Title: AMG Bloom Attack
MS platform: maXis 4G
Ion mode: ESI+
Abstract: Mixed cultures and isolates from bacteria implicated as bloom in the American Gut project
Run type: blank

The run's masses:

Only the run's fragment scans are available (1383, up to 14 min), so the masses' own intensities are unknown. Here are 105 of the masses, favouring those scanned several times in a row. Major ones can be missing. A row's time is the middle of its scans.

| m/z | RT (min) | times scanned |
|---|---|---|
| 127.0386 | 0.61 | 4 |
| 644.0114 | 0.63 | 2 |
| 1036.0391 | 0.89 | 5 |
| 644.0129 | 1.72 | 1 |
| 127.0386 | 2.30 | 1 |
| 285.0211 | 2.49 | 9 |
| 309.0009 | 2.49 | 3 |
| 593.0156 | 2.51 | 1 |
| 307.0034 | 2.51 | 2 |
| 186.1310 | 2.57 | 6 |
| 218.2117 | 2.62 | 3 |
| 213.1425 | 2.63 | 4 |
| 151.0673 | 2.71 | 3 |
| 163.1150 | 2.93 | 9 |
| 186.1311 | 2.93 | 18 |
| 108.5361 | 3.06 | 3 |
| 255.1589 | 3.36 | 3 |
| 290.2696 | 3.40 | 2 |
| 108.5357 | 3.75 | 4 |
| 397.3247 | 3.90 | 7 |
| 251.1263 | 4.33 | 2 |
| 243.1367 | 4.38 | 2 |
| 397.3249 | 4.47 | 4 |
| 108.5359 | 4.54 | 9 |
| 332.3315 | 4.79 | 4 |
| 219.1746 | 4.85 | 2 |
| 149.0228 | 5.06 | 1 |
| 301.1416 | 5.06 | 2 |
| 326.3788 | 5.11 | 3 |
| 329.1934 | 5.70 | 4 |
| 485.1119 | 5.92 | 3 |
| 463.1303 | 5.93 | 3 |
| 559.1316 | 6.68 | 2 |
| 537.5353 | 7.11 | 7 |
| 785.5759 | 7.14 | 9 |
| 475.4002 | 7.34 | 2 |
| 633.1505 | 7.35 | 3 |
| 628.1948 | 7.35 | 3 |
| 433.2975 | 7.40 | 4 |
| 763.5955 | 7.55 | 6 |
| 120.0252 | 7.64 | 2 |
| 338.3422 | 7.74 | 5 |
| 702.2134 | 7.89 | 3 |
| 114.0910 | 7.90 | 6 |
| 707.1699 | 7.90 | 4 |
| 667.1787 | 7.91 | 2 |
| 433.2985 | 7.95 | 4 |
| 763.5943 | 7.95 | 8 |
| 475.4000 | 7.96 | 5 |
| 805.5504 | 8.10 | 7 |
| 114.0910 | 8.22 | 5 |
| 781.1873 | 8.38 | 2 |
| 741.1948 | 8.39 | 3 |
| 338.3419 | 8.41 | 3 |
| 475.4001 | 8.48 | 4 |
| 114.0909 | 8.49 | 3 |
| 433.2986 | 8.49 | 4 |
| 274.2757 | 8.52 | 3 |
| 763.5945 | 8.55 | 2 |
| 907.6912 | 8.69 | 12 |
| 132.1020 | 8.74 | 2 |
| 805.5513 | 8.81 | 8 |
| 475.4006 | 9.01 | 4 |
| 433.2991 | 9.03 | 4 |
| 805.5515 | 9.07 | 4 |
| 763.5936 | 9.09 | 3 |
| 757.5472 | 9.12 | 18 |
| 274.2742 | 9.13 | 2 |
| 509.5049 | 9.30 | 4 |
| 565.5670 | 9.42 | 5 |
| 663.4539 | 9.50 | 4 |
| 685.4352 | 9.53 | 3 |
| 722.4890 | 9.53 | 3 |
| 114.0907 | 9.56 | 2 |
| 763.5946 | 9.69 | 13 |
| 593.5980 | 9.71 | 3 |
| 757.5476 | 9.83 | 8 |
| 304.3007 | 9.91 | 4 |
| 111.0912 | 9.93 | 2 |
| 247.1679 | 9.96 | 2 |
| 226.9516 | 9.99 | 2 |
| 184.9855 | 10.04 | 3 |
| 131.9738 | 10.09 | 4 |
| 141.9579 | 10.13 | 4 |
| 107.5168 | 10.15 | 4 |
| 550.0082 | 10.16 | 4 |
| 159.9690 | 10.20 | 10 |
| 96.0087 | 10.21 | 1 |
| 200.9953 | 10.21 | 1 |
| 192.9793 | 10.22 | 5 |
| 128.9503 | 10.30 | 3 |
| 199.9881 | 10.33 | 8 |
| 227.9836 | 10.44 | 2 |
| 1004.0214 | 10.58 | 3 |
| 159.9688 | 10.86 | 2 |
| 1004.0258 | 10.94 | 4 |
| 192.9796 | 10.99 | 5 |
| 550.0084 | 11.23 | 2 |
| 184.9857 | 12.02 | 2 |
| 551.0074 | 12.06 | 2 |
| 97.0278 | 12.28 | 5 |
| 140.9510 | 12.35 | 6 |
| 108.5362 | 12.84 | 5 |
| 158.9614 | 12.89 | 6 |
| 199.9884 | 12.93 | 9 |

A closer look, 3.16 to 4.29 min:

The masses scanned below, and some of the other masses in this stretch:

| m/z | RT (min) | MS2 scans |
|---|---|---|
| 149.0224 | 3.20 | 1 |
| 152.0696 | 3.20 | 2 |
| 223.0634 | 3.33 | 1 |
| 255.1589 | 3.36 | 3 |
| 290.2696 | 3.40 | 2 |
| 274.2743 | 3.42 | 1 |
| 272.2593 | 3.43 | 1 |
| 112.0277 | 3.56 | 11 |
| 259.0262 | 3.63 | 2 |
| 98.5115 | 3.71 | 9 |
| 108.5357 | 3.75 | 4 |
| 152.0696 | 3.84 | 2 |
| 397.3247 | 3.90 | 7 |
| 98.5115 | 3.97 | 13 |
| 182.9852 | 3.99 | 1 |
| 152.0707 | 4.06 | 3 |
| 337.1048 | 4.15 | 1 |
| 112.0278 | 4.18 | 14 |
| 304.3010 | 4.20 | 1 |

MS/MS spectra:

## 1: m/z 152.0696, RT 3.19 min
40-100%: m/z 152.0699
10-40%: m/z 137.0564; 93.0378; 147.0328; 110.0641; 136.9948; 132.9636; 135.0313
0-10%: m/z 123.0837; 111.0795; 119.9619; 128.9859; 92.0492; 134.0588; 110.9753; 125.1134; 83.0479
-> Tentative composition C8H10NO2+. A better scan would help confirm this.

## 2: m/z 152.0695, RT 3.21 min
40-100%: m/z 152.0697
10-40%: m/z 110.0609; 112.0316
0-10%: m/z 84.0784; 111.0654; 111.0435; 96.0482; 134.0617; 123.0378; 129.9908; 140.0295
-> Tentative composition C8H10NO2+.

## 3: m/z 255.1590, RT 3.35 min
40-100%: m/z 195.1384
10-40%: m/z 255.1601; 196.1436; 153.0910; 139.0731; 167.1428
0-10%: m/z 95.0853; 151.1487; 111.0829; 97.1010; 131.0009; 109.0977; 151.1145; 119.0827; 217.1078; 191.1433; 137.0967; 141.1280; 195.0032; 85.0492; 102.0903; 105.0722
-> C14H23O4+; most likely C14H22O4 as [M+H]+. No structure assigned. Estimated probability 0.84.
Annotated peaks:
- 255.1601: C14H23O4+ (precursor)
- 195.1384: C12H19O2+ (loss of C2H4O2)
- 191.1433: C13H19O+ (loss of CH2O2 + H2O)
- 167.1428: C11H19O+ (loss of C3H4O3)
- 153.0910: C9H13O2+
- 151.1487: C11H19+
- 137.0967: C9H13O+
- 97.1010: C7H13+
- 95.0853: C7H11+

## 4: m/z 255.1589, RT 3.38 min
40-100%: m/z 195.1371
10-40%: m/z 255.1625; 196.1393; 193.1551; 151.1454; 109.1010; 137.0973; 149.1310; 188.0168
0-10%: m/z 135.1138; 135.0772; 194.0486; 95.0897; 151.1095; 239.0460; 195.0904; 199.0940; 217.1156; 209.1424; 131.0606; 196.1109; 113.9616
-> C14H23O4+; most likely C14H22O4 as [M+H]+. No structure assigned. A better scan would help confirm this. Estimated probability 0.84.
Annotated peaks:
- 199.0940: C10H15O4+ (loss of C4H8)
- 195.1371: C12H19O2+ (loss of C2H4O2)
- 149.1310: C11H17+
- 137.0973: C9H13O+
- 109.1010: C8H13+

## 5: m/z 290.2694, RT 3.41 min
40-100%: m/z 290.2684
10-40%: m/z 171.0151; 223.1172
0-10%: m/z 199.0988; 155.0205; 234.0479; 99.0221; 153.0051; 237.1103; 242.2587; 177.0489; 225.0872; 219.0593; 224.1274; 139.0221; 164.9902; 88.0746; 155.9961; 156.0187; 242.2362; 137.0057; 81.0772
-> Tentative composition C16H36NO3+. A better scan would help confirm this.

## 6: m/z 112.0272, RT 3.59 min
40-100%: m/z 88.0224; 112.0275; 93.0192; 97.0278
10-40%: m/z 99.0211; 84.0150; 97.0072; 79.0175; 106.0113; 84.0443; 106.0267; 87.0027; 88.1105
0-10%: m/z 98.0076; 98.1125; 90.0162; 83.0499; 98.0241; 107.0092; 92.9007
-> No annotation.

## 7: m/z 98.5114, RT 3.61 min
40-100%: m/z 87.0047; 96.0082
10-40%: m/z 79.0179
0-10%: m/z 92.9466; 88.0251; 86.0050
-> Unassigned.

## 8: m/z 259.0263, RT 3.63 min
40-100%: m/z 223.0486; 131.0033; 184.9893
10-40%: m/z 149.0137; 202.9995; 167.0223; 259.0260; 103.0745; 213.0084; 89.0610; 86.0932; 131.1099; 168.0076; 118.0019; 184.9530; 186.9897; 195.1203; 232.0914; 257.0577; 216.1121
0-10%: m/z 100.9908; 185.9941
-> Neutral losses: HCl to 223.0486.

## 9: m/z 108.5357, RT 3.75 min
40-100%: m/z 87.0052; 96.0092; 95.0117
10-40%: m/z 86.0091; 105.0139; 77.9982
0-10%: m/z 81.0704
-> No annotation.

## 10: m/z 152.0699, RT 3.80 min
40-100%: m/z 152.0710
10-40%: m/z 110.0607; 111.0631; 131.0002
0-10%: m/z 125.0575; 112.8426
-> C8H10NO2+; most likely C8H9NO2 as [M+H]+. No structure assigned.

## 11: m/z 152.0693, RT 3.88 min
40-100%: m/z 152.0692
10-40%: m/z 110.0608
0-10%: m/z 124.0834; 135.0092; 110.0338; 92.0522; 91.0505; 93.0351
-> C8H10NO2+; most likely C8H9NO2 as [M+H]+. No structure assigned.

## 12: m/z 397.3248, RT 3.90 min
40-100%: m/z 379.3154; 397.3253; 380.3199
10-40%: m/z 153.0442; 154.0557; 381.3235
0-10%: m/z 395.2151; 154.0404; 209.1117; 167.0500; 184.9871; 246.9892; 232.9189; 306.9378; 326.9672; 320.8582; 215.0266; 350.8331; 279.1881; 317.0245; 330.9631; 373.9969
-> Tentative formulas, best first: C23H45N2OS+ 0.18. Neutral losses: H2O to 379.3154.

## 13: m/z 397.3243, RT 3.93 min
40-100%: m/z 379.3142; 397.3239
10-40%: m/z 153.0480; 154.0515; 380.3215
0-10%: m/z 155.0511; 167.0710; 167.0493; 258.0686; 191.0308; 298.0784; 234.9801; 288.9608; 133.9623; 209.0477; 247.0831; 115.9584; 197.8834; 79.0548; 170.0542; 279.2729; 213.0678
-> Tentative formulas, best first: C23H45N2OS+ 0.22. Neutral losses: H2O to 379.3142.

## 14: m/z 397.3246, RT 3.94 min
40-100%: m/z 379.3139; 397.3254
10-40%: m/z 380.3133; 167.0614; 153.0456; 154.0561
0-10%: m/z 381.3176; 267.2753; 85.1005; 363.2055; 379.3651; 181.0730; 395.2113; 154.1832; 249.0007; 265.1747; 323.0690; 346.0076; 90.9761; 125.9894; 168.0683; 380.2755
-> Tentative formulas, best first: C23H45N2OS+ 0.16. Neutral losses: H2O to 379.3139.

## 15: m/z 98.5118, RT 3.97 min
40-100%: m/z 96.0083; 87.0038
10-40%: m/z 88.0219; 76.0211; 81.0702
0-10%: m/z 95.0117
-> No annotation.

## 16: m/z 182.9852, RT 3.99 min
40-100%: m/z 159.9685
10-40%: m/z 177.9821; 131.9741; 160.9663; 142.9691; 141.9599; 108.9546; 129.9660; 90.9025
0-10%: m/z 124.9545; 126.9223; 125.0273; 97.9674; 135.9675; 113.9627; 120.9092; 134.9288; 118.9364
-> Reads as inorganic or metal-containing ion. Estimated probability 0.80.

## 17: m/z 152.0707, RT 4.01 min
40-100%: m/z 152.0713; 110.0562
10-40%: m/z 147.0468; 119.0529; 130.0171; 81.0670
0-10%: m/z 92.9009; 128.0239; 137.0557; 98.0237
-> C8H10NO2+; most likely C8H9NO2 as [M+H]+. No structure assigned.

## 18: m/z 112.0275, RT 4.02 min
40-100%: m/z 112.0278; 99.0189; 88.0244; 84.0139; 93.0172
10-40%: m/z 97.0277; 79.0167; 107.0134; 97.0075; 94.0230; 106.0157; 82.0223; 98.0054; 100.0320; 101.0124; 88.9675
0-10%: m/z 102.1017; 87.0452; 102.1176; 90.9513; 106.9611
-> No confident match or formula.

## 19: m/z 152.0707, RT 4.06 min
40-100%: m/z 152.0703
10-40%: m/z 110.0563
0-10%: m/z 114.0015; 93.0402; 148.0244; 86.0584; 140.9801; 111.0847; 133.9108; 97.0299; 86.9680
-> C8H10NO2+; most likely C8H9NO2 as [M+H]+. No structure assigned.

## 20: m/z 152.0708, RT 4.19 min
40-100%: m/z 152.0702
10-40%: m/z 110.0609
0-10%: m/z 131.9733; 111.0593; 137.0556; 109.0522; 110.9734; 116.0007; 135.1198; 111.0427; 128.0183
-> The ion is C8H10NO2+.

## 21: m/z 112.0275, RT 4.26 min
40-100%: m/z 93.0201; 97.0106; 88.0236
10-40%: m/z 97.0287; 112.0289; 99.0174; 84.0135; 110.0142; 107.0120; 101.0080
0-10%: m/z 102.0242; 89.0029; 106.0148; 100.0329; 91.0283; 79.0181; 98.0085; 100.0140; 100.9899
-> Not annotated.

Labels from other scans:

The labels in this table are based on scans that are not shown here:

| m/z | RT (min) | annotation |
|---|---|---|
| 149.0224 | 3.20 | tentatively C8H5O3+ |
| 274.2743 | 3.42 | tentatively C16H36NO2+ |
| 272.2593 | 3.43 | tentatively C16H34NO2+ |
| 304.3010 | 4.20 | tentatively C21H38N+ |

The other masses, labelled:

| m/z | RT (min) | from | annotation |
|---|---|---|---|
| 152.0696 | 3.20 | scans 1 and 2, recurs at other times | tentatively C8H10NO2+ (perhaps background, or a peak's tail) |
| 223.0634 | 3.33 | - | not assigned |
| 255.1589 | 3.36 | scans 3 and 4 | probably C14H22O4 [M+H]+ |
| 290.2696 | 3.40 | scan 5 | tentatively C16H36NO3+ |
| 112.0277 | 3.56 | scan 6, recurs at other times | not assigned (perhaps background, or a peak's tail) |
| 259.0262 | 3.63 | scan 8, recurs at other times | not assigned (perhaps background, or a peak's tail) |
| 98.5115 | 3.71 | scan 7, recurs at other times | not assigned (perhaps background, or a peak's tail) |
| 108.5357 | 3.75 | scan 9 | not assigned |
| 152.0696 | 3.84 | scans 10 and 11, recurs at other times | probably C8H9NO2 [M+H]+ (perhaps background, or a peak's tail) |
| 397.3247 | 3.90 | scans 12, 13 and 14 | not assigned |
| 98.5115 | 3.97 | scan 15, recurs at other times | not assigned (perhaps background, or a peak's tail) |
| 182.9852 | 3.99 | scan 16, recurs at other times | probably an inorganic or metal-containing ion (perhaps background, or a peak's tail) |
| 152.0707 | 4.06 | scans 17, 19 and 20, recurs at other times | probably C8H9NO2 [M+H]+ (perhaps background, or a peak's tail) |
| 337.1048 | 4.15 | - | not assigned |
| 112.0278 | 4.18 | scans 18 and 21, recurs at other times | not assigned (perhaps background, or a peak's tail) |